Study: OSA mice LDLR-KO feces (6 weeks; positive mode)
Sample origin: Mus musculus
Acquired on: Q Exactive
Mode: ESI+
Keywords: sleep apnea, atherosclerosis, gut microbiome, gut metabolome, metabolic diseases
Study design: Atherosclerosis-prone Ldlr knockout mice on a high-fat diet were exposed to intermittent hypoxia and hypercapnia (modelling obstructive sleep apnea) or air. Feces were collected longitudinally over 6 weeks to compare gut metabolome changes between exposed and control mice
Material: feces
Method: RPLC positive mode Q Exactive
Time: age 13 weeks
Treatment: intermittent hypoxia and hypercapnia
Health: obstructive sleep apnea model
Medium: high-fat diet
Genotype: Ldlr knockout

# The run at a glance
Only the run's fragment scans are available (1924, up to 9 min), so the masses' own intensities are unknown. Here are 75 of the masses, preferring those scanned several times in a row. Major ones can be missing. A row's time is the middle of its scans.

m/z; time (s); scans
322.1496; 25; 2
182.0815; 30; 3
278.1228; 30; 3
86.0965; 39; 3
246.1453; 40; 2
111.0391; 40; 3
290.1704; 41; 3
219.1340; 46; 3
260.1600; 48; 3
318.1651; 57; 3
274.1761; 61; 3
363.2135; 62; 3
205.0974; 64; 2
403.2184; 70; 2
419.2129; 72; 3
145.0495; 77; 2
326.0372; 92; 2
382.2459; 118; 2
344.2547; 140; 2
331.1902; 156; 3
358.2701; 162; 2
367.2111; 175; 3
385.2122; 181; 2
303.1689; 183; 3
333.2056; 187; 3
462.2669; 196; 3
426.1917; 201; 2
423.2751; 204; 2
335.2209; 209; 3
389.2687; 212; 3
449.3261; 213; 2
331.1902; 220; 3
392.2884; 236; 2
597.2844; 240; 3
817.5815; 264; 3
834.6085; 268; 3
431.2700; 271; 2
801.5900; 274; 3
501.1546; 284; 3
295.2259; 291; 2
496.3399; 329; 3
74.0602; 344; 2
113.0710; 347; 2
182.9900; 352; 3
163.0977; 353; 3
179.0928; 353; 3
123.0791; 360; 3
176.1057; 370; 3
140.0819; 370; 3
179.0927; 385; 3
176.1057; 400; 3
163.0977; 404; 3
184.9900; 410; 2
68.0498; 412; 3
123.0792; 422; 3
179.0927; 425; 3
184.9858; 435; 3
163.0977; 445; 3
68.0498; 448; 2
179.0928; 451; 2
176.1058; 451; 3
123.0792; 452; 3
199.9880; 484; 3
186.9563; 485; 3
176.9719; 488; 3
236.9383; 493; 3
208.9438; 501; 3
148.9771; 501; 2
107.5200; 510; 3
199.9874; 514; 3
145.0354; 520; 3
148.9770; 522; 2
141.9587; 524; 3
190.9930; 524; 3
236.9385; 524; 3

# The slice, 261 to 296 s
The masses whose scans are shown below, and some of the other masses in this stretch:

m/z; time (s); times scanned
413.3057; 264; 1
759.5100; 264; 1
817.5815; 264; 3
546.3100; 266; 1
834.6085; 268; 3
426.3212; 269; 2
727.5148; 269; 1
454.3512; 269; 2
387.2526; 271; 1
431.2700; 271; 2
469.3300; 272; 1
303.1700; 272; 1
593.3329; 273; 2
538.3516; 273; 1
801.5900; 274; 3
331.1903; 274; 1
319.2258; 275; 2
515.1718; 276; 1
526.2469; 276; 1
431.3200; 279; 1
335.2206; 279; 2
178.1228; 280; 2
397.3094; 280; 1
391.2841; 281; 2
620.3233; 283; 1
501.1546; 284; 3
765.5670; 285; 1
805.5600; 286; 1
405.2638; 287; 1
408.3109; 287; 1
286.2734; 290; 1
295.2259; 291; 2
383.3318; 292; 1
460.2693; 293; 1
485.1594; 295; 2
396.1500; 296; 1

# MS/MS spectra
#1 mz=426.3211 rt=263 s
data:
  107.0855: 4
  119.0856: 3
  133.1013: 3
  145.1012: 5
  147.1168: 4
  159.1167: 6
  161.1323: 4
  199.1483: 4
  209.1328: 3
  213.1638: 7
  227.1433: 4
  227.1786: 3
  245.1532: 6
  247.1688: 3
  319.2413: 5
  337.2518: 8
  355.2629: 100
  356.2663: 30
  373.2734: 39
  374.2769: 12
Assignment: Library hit: cholic acid; C24H40O5; [M+NH4]+; CC(CCC(=O)O)C1CCC2C3C(O)CC4CC(O)CCC4(C)C3CC(O)C12C. (Steroids and steroid derivatives).
Annotated peaks: 373.2734 = C24H37O3+ loss of 2 H2O + NH3 | 355.2629 = C24H35O2+ | 337.2518 = C24H33O+ | 227.1786 = C17H23+ | 227.1433 = C16H19O+ | 213.1638 = C16H21+ | 209.1328 = C16H17+ | 199.1483 = C15H19+ | 161.1323 = C12H17+ | 159.1167 = C12H15+ | 147.1168 = C11H15+ | 145.1012 = C11H13+ | 133.1013 = C10H13+ | 119.0856 = C9H11+ | 107.0855 = C8H11+

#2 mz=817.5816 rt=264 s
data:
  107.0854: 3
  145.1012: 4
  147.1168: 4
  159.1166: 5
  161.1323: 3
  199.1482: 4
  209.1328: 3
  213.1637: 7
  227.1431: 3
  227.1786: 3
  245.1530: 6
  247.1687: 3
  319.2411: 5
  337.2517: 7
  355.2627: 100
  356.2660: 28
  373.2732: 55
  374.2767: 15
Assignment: The ion is C48H81O10+. (p = 1.00).
Annotated peaks: 373.2732 = C24H37O3+ | 355.2627 = C24H35O2+ | 337.2517 = C24H33O+ | 319.2411 = C24H31+ | 245.1530 = C16H21O2+ | 213.1637 = C16H21+ | 199.1482 = C15H19+ | 159.1166 = C12H15+ | 145.1012 = C11H13+

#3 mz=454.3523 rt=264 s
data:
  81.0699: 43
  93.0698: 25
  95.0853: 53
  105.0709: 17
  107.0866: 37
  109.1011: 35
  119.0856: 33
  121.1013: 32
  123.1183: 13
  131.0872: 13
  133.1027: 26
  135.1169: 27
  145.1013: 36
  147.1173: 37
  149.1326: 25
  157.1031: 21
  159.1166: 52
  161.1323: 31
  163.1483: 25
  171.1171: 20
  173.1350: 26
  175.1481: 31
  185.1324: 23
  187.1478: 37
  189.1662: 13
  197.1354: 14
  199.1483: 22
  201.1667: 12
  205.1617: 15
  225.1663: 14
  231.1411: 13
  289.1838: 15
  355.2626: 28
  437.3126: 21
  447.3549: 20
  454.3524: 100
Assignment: Ion formula probably C26H48NO5+. (p = 0.88).
Chance of each structure for C26H44O5 [M+NH4]+: CCC1C(O)C2C3CCC(C(C)CCC(=O)O)C3(C)CC(O)C2C2(C)CCC(O)CC12, p=9% | CCOC(=O)CCC(C)C1CCC2C3C(O)C(O)C4CC(O)CCC4(C)C3CCC12C, p=7% | other, p=84%
Annotated peaks: 454.3524 = C26H48NO5+ precursor | 355.2626 = C24H35O2+ | 199.1483 = C15H19+ | 187.1478 = C14H19+ | 185.1324 = C14H17+ | 175.1481 = C13H19+ | 171.1171 = C13H15+ | 163.1483 = C12H19+ | 161.1323 = C12H17+ | 159.1166 = C12H15+ | 149.1326 = C11H17+ | 147.1173 = C11H15+ | 145.1013 = C11H13+ | 135.1169 = C10H15+ | 121.1013 = C9H13+ | 119.0856 = C9H11+ | 109.1011 = C8H13+ | 107.0866 = C8H11+ | 105.0709 = C8H9+ | 95.0853 = C7H11+ | 93.0698 = C7H9+ | 81.0699 = C6H9+

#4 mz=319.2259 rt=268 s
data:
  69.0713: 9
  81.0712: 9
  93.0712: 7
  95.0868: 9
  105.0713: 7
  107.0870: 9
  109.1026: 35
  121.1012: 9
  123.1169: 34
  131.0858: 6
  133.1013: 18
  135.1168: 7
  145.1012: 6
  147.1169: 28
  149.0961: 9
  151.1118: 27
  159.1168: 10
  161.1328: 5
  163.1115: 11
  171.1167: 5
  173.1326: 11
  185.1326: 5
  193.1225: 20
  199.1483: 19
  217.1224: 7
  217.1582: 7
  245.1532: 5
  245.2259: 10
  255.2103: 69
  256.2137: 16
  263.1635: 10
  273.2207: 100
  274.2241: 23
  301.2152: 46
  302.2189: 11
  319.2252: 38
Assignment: The ion is C20H31O3+. (p = 1.00).
Annotated peaks: 319.2252 = C20H31O3+ precursor | 301.2152 = C20H29O2+ loss of H2O | 273.2207 = C19H29O+ loss of CH2O2 | 263.1635 = C16H23O3+ loss of C4H8 | 255.2103 = C19H27+ loss of CH2O2 + H2O | 245.2259 = C18H29+ loss of C2H2O3 | 245.1532 = C16H21O2+ loss of C4H10O | 217.1582 = C15H21O+ | 217.1224 = C14H17O2+ | 199.1483 = C15H19+ | 193.1225 = C12H17O2+ | 185.1326 = C14H17+ | 173.1326 = C13H17+ | 171.1167 = C13H15+ | 163.1115 = C11H15O+ | 161.1328 = C12H17+ | 159.1168 = C12H15+ | 151.1118 = C10H15O+ | 149.0961 = C10H13O+ | 147.1169 = C11H15+ | 145.1012 = C11H13+ | 135.1168 = C10H15+ | 133.1013 = C10H13+ | 131.0858 = C10H11+ | 123.1169 = C9H15+ | 121.1012 = C9H13+ | 95.0868 = C7H11+ | 93.0712 = C7H9+

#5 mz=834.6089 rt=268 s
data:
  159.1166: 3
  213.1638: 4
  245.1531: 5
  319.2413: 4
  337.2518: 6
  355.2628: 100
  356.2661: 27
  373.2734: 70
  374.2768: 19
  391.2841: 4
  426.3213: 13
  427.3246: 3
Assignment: Ion formula probably C48H84NO10+. (p = 0.62).
Annotated peaks: 426.3213 = C24H44NO5+ | 373.2734 = C24H37O3+ | 355.2628 = C24H35O2+ | 337.2518 = C24H33O+ | 319.2413 = C24H31+ | 245.1531 = C16H21O2+ | 213.1638 = C16H21+

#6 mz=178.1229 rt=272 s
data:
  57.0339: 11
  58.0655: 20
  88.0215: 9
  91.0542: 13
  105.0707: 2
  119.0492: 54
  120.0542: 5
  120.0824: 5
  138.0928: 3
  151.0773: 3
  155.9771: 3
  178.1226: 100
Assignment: The ion is C11H16NO+. (p = 1.00).
Chance of each structure for C11H16NO [M]+: (3-formylphenyl)methyl-trimethylazanium, C[N+](C)(C)Cc1cccc(C=O)c1, p=23% | (2-formylphenyl)methyl-trimethylazanium, C[N+](C)(C)Cc1ccccc1C=O, p=23% | trimethyl(phenacyl)azanium, C[N+](C)(C)CC(=O)c1ccccc1, p=16% | (4-formylphenyl)methyl-trimethylazanium, C[N+](C)(C)Cc1ccc(C=O)cc1, p=4% | other, p=34%
Annotated peaks: 178.1226 = C11H16NO+ precursor | 119.0492 = C8H7O+ loss of C3H9N | 91.0542 = C7H7+ loss of C4H9NO | 58.0655 = C3H8N+ | 57.0339 = C3H5O+

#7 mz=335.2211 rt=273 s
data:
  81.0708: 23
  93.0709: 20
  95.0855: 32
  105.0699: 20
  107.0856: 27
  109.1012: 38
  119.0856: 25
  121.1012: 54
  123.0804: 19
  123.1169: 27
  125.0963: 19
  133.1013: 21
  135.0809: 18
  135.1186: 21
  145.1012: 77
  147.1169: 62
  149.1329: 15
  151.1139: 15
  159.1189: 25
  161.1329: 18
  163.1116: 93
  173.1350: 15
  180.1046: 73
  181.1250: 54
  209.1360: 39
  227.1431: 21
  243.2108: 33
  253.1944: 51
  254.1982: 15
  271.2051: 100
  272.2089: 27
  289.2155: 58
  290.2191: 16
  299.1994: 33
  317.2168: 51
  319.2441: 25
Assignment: C20H31O4+; most likely C20H30O4 as [M+H]+. No structure assigned. (p = 0.95).
Chance of each structure for C20H30O4 [M+H]+: C=CC1(C)CC(O)C2(CCC3C(C)(C(=O)O)CCCC3(C)C2=O)C1, p=13% | CC1(C(=O)O)CCCC2(C)C3CCC4CC3(CCC12)CC4C(=O)O, p=6% | CC(C)C1=CC23CCC4C(C)(C(=O)O)CCCC4(C)C2CC1OO3, p=5% | CC1C(=O)C23CCC4C(C)(C(=O)O)CCCC4(C)C2(O)CCC1C3, p=4% | Agathic acid, C=C1CCC2C(C)(C(=O)O)CCCC2(C)C1CCC(C)=CC(=O)O, p=3% | other, p=69%
Annotated peaks: 299.1994 = C20H27O2+ loss of 2 H2O | 289.2155 = C19H29O2+ loss of CH2O2 | 271.2051 = C19H27O+ loss of CH2O2 + H2O | 253.1944 = C19H25+ | 243.2108 = C18H27+ loss of C2H4O4 | 163.1116 = C11H15O+ | 161.1329 = C12H17+ | 149.1329 = C11H17+ | 147.1169 = C11H15+ | 145.1012 = C11H13+ | 135.0809 = C9H11O+ | 133.1013 = C10H13+ | 125.0963 = C8H13O+ | 123.1169 = C9H15+ | 123.0804 = C8H11O+ | 121.1012 = C9H13+ | 119.0856 = C9H11+ | 109.1012 = C8H13+ | 107.0856 = C8H11+ | 105.0699 = C8H9+ | 95.0855 = C7H11+ | 93.0709 = C7H9+ | 81.0708 = C6H9+

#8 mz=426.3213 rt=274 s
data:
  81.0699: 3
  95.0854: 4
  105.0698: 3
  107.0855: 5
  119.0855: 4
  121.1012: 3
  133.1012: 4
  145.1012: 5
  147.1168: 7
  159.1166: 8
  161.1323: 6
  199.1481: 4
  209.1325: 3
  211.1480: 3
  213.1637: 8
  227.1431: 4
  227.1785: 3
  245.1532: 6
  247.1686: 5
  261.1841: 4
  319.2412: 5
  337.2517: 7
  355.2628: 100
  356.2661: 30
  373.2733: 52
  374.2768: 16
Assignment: Level 2: cholic acid | C24H40O5 | [M+NH4]+ | CC(CCC(=O)O)C1CCC2C3C(O)CC4CC(O)CCC4(C)C3CC(O)C12C. (Lipids and lipid-like molecules / Steroids and steroid derivatives).
Annotated peaks: 373.2733 = C24H37O3+ loss of 2 H2O + NH3 | 355.2628 = C24H35O2+ | 337.2517 = C24H33O+ | 227.1785 = C17H23+ | 227.1431 = C16H19O+ | 213.1637 = C16H21+ | 209.1325 = C16H17+ | 199.1481 = C15H19+ | 161.1323 = C12H17+ | 159.1166 = C12H15+ | 147.1168 = C11H15+ | 145.1012 = C11H13+ | 133.1012 = C10H13+ | 121.1012 = C9H13+ | 119.0855 = C9H11+ | 107.0855 = C8H11+ | 105.0698 = C8H9+ | 95.0854 = C7H11+ | 81.0699 = C6H9+

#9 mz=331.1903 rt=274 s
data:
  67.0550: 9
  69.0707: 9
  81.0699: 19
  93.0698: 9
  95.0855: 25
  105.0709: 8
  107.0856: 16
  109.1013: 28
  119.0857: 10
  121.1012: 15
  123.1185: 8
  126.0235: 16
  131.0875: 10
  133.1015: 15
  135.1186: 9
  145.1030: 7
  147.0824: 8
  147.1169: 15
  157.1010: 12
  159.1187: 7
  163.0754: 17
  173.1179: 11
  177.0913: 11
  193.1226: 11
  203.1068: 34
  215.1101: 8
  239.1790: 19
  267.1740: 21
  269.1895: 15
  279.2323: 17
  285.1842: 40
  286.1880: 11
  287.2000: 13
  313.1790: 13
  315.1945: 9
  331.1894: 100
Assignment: C20H27O4+; most likely C20H26O4 as [M+H]+. No structure assigned. (p = 0.71).
Annotated peaks: 331.1894 = C20H27O4+ precursor | 313.1790 = C20H25O3+ loss of H2O | 287.2000 = C19H27O2+ loss of CO2 | 285.1842 = C19H25O2+ loss of CH2O2 | 269.1895 = C19H25O+ loss of CH2O3 | 267.1740 = C19H23O+ loss of CH2O2 + H2O | 239.1790 = C18H23+ loss of C2H4O4 | 203.1068 = C13H15O2+ | 193.1226 = C12H17O2+ | 177.0913 = C11H13O2+ | 173.1179 = C9H17O3+ | 163.0754 = C10H11O2+ | 157.1010 = C12H13+ | 147.1169 = C11H15+ | 133.1015 = C10H13+ | 121.1012 = C9H13+ | 119.0857 = C9H11+ | 109.1013 = C8H13+ | 107.0856 = C8H11+ | 105.0709 = C8H9+ | 95.0855 = C7H11+ | 93.0698 = C7H9+ | 81.0699 = C6H9+ | 69.0707 = C5H9+ | 67.0550 = C5H7+

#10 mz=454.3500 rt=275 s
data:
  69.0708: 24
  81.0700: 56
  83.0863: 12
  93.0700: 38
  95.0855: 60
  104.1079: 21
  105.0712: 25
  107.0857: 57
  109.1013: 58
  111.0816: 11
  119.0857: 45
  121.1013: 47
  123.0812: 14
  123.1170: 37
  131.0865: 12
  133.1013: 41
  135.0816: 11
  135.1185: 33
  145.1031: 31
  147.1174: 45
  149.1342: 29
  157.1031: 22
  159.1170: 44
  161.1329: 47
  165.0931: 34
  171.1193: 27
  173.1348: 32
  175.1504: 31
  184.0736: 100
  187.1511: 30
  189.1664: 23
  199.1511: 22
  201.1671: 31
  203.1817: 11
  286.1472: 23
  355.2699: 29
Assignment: Fragments with one fitting formula: 161.1329 C12H17+, 159.1170 C12H15+, 147.1174 C11H15+, 135.0816 C9H11O+, 133.1013 C10H13+, 131.0865 C10H11+, 123.1170 C9H15+, 123.0812 C8H11O+, 121.1013 C9H13+, 119.0857 C9H11+, 111.0816 C7H11O+, 109.1013 C8H13+, 107.0857 C8H11+, 105.0712 C8H9+, 104.1079 C5H14NO+, 95.0855 C7H11+, 93.0700 C7H9+, 83.0863 C6H11+, 81.0700 C6H9+, 69.0708 C5H9+. Commonly read as 104.1079 (choline), though other structures fit.

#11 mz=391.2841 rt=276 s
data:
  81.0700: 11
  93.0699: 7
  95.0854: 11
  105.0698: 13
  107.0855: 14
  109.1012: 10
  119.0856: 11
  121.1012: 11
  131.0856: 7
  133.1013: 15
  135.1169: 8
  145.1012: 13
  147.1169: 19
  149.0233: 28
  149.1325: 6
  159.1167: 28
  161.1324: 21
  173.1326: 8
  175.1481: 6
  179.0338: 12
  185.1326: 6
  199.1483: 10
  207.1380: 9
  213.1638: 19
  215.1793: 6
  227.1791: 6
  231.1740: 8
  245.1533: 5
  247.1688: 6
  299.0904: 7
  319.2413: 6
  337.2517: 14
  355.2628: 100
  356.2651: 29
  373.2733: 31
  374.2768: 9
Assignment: The ion is C24H39O4+. (p = 1.00). Class: Steroids and steroid derivatives.
Annotated peaks: 373.2733 = C24H37O3+ loss of H2O | 355.2628 = C24H35O2+ loss of 2 H2O | 337.2517 = C24H33O+ loss of 3 H2O | 319.2413 = C24H31+ | 247.1688 = C16H23O2+ | 245.1533 = C16H21O2+ | 231.1740 = C16H23O+ | 227.1791 = C17H23+ | 215.1793 = C16H23+ | 213.1638 = C16H21+ | 207.1380 = C13H19O2+ | 199.1483 = C15H19+ | 185.1326 = C14H17+ | 179.0338 = C9H7O4+ | 175.1481 = C13H19+ | 173.1326 = C13H17+ | 161.1324 = C12H17+ | 159.1167 = C12H15+ | 149.1325 = C11H17+ | 149.0233 = C8H5O3+ | 147.1169 = C11H15+ | 145.1012 = C11H13+ | 135.1169 = C10H15+ | 133.1013 = C10H13+ | 131.0856 = C10H11+ | 121.1012 = C9H13+ | 119.0856 = C9H11+ | 109.1012 = C8H13+ | 107.0855 = C8H11+ | 105.0698 = C8H9+ | 95.0854 = C7H11+ | 93.0699 = C7H9+ | 81.0700 = C6H9+

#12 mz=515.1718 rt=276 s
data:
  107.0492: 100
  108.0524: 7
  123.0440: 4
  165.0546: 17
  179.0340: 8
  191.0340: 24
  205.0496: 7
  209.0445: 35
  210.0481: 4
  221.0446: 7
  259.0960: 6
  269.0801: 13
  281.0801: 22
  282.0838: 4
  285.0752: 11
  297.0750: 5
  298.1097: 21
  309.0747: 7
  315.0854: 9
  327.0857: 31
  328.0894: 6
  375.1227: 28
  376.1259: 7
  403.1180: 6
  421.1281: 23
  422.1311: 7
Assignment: C30H27O8+; most likely C30H26O8 as [M+H]+. No structure assigned. (p = 0.83).
Annotated peaks: 421.1281 = C24H21O7+ loss of C6H6O | 403.1180 = C24H19O6+ | 375.1227 = C23H19O5+ | 327.0857 = C18H15O6+ | 315.0854 = C17H15O6+ | 309.0747 = C18H13O5+ | 297.0750 = C17H13O5+ | 285.0752 = C16H13O5+ | 281.0801 = C17H13O4+ | 269.0801 = C16H13O4+ | 259.0960 = C15H15O4+ | 221.0446 = C11H9O5+ | 209.0445 = C10H9O5+ | 205.0496 = C11H9O4+ | 191.0340 = C10H7O4+ | 179.0340 = C9H7O4+ | 165.0546 = C9H9O3+ | 123.0440 = C7H7O2+ | 107.0492 = C7H7O+

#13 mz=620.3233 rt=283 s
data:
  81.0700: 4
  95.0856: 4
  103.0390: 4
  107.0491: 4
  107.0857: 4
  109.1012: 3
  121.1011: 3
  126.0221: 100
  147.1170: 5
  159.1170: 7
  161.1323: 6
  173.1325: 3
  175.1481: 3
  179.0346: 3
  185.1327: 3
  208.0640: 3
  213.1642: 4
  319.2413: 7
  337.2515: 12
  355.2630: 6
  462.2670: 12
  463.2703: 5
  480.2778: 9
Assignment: C33H50NO8S+; most likely C33H49NO8S as [M+H]+. No structure assigned. (p = 0.86). Class: Steroids and steroid derivatives.
Annotated peaks: 462.2670 = C26H40NO4S+ | 355.2630 = C24H35O2+ | 337.2515 = C24H33O+ | 319.2413 = C24H31+ | 161.1323 = C12H17+ | 159.1170 = C12H15+ | 147.1170 = C11H15+ | 126.0221 = C2H8NO3S+ | 103.0390 = C4H7O3+

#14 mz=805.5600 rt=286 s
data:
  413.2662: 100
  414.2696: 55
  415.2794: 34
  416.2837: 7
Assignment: [M+Na]+ of C48H78O8; a weak lead is CC(CCC(=O)O)C1CCC2C3C(O)CC4CC(OC(=O)CCC(C)C5CCC6C7C(O)CC8CC(O)CCC8(C)C7CC(O)C56C)CCC4(C)C3CCC12C or something close to it. Another ion of the same compound would help confirm this. (p = 0.50).
Annotated peaks: 415.2794 = C24H40NaO4+

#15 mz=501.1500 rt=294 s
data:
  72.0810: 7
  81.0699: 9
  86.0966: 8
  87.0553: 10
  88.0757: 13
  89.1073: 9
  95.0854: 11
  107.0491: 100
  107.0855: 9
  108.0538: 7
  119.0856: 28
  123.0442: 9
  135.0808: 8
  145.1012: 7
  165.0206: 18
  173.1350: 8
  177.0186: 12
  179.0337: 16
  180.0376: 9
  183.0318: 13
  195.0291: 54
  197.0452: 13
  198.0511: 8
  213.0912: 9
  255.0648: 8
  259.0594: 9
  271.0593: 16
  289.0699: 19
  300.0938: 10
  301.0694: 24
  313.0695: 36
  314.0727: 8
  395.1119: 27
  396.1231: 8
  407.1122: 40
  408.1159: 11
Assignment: C29H25O8+; most likely C29H24O8 as [M+H]+. No structure assigned. (p = 0.86).
Chance of each structure for C29H24O8 [M+H]+: gericudranin D, O=C1c2c(O)c(Cc3ccc(O)cc3)c(O)c(Cc3ccc(O)cc3)c2OC(c2ccc(O)cc2)C1O, p=32% | other, p=68%
Annotated peaks: 407.1122 = C23H19O7+ loss of C6H6O | 395.1119 = C22H19O7+ | 313.0695 = C17H13O6+ | 301.0694 = C16H13O6+ | 289.0699 = C15H13O6+ | 271.0593 = C15H11O5+ | 259.0594 = C14H11O5+ | 255.0648 = C15H11O4+ | 213.0912 = C14H13O2+ | 197.0452 = C9H9O5+ | 195.0291 = C9H7O5+ | 179.0337 = C9H7O4+ | 177.0186 = C9H5O4+ | 145.1012 = C11H13+ | 135.0808 = C9H11O+ | 123.0442 = C7H7O2+ | 119.0856 = C9H11+ | 107.0855 = C8H11+ | 107.0491 = C7H7O+ | 95.0854 = C7H11+ | 81.0699 = C6H9+

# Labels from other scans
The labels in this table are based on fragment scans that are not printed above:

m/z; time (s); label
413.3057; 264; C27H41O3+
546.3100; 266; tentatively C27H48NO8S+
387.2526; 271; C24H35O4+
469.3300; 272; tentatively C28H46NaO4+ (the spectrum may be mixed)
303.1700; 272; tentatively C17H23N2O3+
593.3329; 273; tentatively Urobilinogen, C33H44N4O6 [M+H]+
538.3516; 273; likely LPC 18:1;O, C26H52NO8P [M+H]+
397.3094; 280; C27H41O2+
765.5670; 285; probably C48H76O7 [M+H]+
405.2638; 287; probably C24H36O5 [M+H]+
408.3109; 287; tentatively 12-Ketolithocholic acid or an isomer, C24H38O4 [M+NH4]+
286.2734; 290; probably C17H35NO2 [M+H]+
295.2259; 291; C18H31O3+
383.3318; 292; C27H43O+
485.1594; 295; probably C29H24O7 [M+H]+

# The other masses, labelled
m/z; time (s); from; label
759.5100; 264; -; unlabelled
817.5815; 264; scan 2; C48H81O10+
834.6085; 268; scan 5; tentatively C48H84NO10+
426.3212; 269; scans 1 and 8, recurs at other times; putatively cholic acid, C24H40O5 [M+NH4]+ (perhaps background, or a peak's tail)
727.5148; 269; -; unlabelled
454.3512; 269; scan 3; tentatively C26H48NO5+
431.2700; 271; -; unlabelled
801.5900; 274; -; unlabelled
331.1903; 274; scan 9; probably C20H26O4 [M+H]+
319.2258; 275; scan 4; C20H31O3+
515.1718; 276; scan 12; probably C30H26O8 [M+H]+
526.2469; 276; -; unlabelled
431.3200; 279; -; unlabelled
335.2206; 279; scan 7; probably C20H30O4 [M+H]+
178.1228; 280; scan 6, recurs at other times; C11H16NO+ (perhaps background, or a peak's tail)
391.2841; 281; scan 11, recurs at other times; C24H39O4+ (perhaps background, or a peak's tail)
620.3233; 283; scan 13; probably C33H49NO8S [M+H]+
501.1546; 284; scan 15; probably C29H24O8 [M+H]+
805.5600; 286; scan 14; tentatively CC(CCC(=O)O)C1CCC2C3C(O)CC4CC(OC(=O)CCC(C)C5CCC6C7C(O)CC8CC(O)CCC8(C)C7CC(O)C56C)CCC4(C)C3CCC12C or an isomer, C48H78O8 [M+Na]+
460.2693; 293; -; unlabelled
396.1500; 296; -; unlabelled